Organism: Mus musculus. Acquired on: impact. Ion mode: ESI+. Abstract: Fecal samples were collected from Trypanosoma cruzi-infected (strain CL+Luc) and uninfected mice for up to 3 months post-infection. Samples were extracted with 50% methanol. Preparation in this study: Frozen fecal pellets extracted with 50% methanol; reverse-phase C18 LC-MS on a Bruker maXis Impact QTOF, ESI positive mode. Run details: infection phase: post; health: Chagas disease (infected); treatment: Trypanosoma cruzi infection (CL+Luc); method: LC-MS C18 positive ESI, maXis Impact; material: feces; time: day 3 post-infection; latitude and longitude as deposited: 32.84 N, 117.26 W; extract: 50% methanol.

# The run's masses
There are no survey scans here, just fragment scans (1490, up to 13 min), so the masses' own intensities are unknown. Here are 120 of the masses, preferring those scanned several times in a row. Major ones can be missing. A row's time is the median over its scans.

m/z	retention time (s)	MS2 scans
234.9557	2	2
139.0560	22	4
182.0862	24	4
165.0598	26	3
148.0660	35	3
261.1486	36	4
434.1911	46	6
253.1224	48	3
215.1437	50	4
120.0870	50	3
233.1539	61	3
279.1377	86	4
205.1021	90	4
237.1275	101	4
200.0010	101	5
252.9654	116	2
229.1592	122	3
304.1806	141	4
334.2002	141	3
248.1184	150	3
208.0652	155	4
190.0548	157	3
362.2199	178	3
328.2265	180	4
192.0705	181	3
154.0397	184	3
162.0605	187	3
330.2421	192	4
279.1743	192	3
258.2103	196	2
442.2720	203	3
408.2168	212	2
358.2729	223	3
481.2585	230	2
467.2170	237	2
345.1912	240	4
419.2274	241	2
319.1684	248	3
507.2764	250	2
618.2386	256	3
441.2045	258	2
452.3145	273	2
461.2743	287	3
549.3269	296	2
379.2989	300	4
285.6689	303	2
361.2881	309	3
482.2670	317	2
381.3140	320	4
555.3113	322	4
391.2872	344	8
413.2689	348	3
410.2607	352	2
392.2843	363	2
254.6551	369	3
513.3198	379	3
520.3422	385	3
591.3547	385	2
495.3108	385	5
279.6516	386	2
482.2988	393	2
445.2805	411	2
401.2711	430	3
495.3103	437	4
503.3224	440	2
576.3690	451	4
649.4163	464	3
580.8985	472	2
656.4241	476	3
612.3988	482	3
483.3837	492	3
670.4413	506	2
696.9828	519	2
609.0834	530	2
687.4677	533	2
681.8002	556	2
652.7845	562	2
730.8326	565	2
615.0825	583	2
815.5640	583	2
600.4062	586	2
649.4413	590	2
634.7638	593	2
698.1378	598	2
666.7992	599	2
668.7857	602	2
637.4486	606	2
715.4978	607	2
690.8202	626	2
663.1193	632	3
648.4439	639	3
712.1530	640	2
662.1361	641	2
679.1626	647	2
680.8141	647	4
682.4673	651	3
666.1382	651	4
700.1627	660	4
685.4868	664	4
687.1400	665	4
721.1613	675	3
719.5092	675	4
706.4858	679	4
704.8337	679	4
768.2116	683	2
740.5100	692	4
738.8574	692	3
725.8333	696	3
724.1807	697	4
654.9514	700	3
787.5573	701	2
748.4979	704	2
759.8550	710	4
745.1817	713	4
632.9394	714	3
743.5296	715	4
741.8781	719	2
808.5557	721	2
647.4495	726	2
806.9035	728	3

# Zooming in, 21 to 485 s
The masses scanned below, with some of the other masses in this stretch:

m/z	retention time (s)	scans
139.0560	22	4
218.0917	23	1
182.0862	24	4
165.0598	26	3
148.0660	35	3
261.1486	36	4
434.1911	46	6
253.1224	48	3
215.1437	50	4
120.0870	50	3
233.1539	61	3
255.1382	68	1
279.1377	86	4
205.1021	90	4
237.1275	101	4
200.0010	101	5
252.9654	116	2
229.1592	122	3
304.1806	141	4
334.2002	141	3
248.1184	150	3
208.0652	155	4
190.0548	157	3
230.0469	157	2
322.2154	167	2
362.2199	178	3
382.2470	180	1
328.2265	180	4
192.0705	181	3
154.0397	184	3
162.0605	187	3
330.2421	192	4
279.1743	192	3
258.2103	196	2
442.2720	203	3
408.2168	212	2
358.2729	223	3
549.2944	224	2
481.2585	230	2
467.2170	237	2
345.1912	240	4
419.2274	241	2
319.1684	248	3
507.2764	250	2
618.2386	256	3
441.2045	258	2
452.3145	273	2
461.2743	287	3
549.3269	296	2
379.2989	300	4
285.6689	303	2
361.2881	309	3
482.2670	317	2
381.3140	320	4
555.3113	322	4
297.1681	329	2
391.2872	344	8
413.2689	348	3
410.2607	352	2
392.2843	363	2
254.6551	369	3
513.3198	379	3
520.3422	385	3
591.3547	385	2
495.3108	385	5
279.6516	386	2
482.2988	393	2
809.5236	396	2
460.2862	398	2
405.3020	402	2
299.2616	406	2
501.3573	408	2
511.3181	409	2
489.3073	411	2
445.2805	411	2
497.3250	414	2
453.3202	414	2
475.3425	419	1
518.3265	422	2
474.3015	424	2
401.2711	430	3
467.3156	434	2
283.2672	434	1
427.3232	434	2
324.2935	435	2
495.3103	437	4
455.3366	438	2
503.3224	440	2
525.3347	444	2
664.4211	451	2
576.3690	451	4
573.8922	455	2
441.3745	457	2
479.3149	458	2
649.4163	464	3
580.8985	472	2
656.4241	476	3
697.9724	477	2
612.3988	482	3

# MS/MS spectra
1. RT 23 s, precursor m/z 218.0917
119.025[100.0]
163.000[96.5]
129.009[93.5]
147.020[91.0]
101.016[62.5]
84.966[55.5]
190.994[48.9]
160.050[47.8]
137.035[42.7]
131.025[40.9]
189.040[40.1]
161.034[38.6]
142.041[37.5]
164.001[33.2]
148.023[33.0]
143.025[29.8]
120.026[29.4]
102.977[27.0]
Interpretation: Formula: undetermined. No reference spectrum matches.

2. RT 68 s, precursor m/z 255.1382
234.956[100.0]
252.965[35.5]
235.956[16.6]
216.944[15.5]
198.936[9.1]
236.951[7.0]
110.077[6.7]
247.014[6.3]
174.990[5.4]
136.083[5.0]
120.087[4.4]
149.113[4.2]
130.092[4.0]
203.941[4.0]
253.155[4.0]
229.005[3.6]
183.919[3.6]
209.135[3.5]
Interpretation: Likely inorganic or metal-containing ion.

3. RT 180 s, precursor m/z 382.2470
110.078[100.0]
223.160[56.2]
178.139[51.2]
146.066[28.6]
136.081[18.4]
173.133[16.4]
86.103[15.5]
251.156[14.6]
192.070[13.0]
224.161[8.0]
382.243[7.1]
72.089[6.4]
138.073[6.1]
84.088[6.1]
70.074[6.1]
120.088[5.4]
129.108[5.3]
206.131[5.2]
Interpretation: Tentative composition C18H32N5O4+. Some main peaks are unassigned, so the spectrum may be mixed.

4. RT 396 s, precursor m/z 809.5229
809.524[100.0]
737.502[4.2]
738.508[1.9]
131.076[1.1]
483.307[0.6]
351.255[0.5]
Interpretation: Tentative composition C39H78NaO15+. This ion alone may not settle the call.

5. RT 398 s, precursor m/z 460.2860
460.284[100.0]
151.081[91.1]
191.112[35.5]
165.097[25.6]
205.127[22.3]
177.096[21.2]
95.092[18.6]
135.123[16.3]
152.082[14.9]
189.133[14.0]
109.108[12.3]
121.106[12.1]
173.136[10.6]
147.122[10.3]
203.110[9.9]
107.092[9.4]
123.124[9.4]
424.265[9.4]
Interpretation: Losses from the precursor: 2 H2O to 424.265. Formula: undetermined. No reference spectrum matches.

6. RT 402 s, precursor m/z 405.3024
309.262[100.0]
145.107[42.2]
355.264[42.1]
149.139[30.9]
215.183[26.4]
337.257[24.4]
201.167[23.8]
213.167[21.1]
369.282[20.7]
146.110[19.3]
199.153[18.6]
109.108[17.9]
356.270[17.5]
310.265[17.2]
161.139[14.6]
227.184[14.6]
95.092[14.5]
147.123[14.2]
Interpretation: Likely methyl (3alpha)-3-hydroxy-12-oxocholan-24-oate, COC(=O)CCC(C)C1CCC2C3CCC4CC(O)CCC4(C)C3CC(=O)C12C or a close isomer (C25H40O4, [M+H]+).

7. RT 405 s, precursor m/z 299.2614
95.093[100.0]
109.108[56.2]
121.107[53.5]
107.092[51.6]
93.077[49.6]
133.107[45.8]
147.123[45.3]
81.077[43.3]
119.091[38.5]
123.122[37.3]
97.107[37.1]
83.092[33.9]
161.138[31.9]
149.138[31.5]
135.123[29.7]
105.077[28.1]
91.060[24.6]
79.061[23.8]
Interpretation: Tentative composition C18H35O3+. This ion alone may not settle the call. Some main peaks are unassigned, so the spectrum may be mixed.

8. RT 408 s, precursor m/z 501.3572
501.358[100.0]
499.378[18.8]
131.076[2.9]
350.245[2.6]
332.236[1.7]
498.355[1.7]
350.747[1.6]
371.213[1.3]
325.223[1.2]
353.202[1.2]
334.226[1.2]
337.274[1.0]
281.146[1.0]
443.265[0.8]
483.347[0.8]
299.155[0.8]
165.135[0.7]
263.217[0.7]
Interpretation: Tentative composition C29H50NaO5+. This ion alone may not settle the call.

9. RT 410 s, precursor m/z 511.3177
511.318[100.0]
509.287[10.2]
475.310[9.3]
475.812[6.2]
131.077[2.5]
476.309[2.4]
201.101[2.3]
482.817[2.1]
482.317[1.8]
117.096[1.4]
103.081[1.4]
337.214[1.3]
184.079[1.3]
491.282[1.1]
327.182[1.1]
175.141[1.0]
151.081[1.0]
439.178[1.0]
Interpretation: Ion formula C26H49NaO6P+; adduct and structure open. This ion alone may not settle the call.

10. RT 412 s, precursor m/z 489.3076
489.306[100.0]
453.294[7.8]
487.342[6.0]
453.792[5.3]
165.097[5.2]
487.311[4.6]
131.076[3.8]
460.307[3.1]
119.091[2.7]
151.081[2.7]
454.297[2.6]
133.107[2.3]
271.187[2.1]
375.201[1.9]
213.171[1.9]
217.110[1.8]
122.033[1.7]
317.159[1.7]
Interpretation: Formula: undetermined. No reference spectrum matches.

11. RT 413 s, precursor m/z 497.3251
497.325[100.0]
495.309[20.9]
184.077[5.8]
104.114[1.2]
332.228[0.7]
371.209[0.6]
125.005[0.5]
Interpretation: Tentative composition C29H46NaO5+. This scan alone may not settle the call.

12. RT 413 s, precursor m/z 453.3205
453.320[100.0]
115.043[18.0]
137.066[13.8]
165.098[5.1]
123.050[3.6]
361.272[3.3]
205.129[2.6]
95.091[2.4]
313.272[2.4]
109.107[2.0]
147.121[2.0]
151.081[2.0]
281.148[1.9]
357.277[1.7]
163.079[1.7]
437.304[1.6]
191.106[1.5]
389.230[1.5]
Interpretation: Ion formula C24H46NaO6+; adduct and structure open. This scan alone may not settle the call.

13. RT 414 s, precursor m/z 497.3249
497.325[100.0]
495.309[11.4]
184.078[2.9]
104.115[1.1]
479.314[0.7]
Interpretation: Tentative composition C29H46NaO5+. This scan alone may not settle the call.

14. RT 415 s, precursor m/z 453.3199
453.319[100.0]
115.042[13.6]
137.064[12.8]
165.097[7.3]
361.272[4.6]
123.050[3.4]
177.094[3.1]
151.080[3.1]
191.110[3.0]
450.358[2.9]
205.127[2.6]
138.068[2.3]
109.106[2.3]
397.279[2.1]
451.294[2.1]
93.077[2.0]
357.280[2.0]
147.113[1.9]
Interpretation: Ion formula C24H46NaO6+; adduct and structure open. This scan alone may not settle the call.

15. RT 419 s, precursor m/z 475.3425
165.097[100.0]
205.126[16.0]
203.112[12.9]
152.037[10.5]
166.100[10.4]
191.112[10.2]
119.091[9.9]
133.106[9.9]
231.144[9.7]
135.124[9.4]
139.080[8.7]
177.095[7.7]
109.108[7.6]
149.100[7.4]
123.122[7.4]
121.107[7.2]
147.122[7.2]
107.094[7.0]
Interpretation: Tentative composition C29H47O5+. This ion alone may not settle the call. Some main peaks are unassigned, so the spectrum may be mixed.

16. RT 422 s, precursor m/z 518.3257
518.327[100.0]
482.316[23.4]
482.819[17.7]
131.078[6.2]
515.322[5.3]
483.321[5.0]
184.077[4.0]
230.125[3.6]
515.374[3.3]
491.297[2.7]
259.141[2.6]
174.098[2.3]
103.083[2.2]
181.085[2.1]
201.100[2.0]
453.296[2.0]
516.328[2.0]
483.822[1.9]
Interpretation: Tentative composition C26H49NO7P+. This scan alone may not settle the call.

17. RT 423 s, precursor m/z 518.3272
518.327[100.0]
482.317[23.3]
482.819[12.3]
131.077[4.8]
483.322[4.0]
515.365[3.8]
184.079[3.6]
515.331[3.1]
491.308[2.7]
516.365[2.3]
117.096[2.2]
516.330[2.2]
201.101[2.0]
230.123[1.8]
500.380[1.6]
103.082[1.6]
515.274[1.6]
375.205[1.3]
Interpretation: Tentative composition C26H49NO7P+. This scan alone may not settle the call.

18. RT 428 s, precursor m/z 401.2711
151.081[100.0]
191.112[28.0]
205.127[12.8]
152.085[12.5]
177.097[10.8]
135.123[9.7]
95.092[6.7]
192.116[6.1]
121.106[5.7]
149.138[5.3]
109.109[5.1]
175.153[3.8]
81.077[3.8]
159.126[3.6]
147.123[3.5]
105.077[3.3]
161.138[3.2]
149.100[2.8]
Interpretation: Tentative composition C25H37O4+. Some main peaks are unassigned, so the spectrum may be mixed.

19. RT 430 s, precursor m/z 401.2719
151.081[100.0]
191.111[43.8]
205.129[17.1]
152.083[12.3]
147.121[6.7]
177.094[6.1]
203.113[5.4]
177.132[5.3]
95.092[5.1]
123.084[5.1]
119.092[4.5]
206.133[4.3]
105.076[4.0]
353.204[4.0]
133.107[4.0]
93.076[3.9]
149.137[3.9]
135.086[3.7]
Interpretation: Tentative composition C23H38NaO4+. This ion alone may not settle the call. Some main peaks are unassigned, so the spectrum may be mixed.

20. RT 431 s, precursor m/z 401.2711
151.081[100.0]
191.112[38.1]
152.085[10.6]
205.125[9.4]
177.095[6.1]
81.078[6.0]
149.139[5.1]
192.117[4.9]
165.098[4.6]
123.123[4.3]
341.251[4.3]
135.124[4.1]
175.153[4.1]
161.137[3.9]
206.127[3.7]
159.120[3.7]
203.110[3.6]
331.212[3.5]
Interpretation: Tentative composition C23H38NaO4+. This ion alone may not settle the call. Some main peaks are unassigned, so the spectrum may be mixed.

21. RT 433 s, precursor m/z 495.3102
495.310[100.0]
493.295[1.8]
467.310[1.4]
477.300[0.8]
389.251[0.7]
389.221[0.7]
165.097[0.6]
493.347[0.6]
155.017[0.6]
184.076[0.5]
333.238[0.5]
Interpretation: Tentative composition C26H43N2O7+. This scan alone may not settle the call.

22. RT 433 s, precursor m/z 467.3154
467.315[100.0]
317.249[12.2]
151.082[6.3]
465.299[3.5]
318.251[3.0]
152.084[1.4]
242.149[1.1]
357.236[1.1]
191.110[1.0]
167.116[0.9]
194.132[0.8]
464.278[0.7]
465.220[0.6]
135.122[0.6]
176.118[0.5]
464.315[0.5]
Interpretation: Tentative composition C28H44NaO4+. This scan alone may not settle the call.

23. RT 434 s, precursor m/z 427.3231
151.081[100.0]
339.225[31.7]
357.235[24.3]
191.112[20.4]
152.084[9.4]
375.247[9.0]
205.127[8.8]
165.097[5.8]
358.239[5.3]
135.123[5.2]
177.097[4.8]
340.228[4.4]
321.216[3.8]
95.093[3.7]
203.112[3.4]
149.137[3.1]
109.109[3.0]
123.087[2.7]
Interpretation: C28H43O3+; most likely C28H42O3 as [M+H]+. No structure assigned. Some main peaks are unassigned, so the spectrum may be mixed.

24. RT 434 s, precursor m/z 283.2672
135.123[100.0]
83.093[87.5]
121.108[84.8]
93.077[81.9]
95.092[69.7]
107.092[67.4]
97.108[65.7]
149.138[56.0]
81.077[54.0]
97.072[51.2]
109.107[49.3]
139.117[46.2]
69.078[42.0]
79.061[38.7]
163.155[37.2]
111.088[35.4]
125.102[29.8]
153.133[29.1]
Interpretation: Formula: undetermined. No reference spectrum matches.

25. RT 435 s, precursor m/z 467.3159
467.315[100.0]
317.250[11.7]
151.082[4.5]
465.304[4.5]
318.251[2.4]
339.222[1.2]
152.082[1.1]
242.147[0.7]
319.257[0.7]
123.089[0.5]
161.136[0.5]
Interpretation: Tentative composition C28H44NaO4+. This scan alone may not settle the call.

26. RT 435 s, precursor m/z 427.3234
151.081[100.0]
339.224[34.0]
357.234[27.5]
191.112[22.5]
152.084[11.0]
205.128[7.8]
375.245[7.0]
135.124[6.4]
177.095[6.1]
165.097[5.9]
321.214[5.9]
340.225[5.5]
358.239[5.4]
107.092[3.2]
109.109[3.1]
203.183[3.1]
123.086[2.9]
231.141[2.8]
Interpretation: C28H43O3+; most likely C28H42O3 as [M+H]+. No structure assigned. Some main peaks are unassigned, so the spectrum may be mixed.

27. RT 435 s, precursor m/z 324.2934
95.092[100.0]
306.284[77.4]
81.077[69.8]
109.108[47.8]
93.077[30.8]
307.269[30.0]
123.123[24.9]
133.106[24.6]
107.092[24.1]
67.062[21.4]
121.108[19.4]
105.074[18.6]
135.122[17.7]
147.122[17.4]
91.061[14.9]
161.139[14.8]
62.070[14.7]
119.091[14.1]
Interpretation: Tentative composition C20H38NO2+. This scan alone may not settle the call. Some main peaks are unassigned, so the spectrum may be mixed.

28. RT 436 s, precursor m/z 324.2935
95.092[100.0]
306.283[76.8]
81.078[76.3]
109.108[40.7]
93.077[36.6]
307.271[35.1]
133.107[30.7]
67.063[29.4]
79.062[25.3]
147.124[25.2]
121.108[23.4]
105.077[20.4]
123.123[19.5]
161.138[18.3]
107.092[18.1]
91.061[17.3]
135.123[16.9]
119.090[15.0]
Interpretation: Tentative composition C20H38NO2+. This scan alone may not settle the call. Some main peaks are unassigned, so the spectrum may be mixed.

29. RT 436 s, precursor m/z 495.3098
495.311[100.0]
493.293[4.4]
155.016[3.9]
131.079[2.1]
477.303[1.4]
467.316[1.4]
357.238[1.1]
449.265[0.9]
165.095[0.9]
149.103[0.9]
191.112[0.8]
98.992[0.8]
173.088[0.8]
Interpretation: Ion formula C24H48O8P+; adduct and structure open. This scan alone may not settle the call.

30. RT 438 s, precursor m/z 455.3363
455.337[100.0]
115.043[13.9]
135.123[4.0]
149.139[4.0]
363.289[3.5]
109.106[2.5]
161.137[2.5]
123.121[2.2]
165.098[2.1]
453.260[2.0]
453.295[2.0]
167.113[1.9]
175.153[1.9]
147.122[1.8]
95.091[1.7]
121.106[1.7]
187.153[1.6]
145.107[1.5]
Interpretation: Tentative composition C24H48NaO6+. This scan alone may not settle the call.

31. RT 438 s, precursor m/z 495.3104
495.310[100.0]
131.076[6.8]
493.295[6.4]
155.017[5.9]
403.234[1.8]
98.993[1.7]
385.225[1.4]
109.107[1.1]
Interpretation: Tentative composition C26H43N2O7+. This scan alone may not settle the call.

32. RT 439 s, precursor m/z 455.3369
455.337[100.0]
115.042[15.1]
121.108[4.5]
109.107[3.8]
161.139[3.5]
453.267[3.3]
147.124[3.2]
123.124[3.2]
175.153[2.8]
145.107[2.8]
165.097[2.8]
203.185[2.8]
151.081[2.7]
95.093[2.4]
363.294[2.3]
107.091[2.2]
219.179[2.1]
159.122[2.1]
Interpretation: Tentative composition C24H48NaO6+. This scan alone may not settle the call.

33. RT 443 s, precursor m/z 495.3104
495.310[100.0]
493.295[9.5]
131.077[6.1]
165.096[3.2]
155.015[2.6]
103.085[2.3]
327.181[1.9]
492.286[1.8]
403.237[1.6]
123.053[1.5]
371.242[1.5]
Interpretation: Ion formula C24H48O8P+; adduct and structure open. This scan alone may not settle the call.

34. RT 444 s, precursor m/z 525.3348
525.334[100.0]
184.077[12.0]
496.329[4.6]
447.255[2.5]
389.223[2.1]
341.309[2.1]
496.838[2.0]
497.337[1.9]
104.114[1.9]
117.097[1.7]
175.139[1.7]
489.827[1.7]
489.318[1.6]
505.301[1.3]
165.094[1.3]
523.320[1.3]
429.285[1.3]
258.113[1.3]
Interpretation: Losses from the precursor: CO to 497.337, 2 H2O to 489.318. Formula: undetermined. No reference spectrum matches.

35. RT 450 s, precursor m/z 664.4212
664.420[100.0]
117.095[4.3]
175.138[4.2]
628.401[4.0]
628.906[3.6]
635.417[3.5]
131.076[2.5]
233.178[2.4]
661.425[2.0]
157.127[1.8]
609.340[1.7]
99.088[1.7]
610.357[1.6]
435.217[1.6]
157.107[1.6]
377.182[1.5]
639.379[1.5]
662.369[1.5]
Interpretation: Losses from the precursor: 2 H2O to 628.401. Formula: undetermined. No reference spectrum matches.

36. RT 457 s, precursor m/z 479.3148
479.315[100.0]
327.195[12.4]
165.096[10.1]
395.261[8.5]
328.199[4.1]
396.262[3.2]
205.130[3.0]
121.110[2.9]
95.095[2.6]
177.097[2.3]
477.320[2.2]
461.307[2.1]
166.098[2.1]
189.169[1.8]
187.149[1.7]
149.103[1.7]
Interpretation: C29H44NaO4+; most likely C29H44O4 as [M+Na]+. No structure assigned.

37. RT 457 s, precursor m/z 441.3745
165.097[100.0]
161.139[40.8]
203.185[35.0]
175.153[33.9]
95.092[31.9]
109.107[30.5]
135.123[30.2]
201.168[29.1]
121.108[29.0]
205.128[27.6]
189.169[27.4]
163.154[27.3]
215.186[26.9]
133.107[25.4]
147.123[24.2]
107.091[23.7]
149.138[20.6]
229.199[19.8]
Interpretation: Tentative composition C30H49O2+. Some main peaks are unassigned, so the spectrum may be mixed.

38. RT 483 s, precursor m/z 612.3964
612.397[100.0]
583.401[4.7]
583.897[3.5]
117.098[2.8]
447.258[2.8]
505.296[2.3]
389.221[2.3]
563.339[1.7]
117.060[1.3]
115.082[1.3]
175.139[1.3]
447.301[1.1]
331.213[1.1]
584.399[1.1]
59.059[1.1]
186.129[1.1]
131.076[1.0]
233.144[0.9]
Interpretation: Losses from the precursor: CO to 584.399. Low-mass fragments fit 59.059 C2H7N2+. Formula: undetermined. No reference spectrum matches.

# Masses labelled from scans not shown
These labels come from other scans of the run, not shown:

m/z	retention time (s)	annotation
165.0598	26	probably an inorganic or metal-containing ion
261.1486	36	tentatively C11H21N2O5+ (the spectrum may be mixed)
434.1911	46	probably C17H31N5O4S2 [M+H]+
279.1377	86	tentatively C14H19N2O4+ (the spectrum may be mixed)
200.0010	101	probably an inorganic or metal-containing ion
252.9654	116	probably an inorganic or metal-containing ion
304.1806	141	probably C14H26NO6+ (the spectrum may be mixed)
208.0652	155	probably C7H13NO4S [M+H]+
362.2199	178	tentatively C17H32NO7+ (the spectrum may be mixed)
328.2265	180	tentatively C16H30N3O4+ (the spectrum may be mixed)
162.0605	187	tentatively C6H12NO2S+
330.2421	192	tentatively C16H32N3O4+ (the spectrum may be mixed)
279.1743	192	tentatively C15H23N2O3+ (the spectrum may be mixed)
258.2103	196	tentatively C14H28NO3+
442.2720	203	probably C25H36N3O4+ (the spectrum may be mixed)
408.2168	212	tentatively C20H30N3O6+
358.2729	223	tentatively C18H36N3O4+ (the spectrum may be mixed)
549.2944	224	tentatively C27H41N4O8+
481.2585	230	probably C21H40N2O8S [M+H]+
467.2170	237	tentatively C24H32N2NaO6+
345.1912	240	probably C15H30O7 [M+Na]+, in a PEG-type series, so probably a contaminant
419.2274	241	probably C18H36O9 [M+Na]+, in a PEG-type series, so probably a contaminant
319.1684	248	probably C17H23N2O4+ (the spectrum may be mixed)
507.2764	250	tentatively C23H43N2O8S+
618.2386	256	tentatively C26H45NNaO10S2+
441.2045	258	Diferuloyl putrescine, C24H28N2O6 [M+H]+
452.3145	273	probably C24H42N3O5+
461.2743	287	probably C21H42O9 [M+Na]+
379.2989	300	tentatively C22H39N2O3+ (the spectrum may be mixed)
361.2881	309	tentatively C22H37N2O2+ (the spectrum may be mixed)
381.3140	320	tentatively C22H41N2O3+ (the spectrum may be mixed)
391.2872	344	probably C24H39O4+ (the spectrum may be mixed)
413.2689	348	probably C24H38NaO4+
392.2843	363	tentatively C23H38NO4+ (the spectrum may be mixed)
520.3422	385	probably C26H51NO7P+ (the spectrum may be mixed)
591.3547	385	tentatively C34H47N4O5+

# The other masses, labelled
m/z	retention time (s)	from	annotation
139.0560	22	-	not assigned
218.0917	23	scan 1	not assigned
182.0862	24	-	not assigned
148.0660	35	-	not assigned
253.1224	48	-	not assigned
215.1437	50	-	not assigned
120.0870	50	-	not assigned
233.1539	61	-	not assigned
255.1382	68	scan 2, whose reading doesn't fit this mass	not assigned
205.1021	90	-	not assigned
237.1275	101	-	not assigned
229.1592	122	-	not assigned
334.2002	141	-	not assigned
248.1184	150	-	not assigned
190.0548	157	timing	probably [M+H-H2O]+ of the molecule that gives 208.0652 (C7H13NO4S)
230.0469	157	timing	probably [M+Na]+ of the molecule that gives 208.0652 (C7H13NO4S)
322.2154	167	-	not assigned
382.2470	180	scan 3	tentatively C18H32N5O4+ (the spectrum may be mixed)
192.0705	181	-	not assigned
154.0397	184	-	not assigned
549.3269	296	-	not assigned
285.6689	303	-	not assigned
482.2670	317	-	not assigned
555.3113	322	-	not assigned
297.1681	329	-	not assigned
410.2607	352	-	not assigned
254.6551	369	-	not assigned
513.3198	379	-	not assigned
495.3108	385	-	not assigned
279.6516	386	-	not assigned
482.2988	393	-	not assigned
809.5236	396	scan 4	tentatively C39H78NaO15+
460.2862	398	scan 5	not assigned
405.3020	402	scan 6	likely methyl (3alpha)-3-hydroxy-12-oxocholan-24-oate or an isomer, C25H40O4 [M+H]+
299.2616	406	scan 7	tentatively C18H35O3+ (the spectrum may be mixed)
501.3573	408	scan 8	tentatively C29H50NaO5+
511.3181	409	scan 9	probably C26H49NaO6P+
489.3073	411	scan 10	not assigned
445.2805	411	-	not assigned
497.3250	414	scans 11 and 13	tentatively C29H46NaO5+
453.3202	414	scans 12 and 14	probably C24H46NaO6+
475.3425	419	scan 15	tentatively C29H47O5+ (the spectrum may be mixed)
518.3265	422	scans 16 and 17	tentatively C26H49NO7P+, in a PEG-type series, so probably a contaminant
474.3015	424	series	likely an ethoxylated polymer, one of a series with steps of C2H4O
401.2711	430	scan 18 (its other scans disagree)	tentatively C25H37O4+ (the spectrum may be mixed)
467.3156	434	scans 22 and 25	tentatively C28H44NaO4+
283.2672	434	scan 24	not assigned
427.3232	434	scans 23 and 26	probably C28H42O3 [M+H]+ (the spectrum may be mixed)
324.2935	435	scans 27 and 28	tentatively C20H38NO2+ (the spectrum may be mixed)
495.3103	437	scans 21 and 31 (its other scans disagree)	tentatively C26H43N2O7+
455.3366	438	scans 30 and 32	tentatively C24H48NaO6+
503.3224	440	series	likely an ethoxylated polymer, one of a series with steps of C2H4O
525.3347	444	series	likely an ethoxylated polymer, one of a series with steps of C2H4O
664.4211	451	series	likely an ethoxylated polymer, one of a series with steps of C2H4O
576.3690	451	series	likely an ethoxylated polymer, one of a series with steps of C2H4O
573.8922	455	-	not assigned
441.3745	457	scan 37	tentatively C30H49O2+ (the spectrum may be mixed)
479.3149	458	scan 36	probably C29H44O4 [M+Na]+
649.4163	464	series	likely an ethoxylated polymer, one of a series with steps of C2H4O
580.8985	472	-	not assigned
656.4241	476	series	likely an ethoxylated polymer, one of a series with steps of C2H4O
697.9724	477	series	likely an ethoxylated polymer, one of a series with steps of C2H4O
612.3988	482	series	likely an ethoxylated polymer, one of a series with steps of C2H4O

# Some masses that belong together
- At 155 s, 3 masses probably come from one molecule, C7H13NO4S: 208.0652 [M+H]+, 230.0469 [M+Na]+ and 190.0548 [M+H-H2O]+.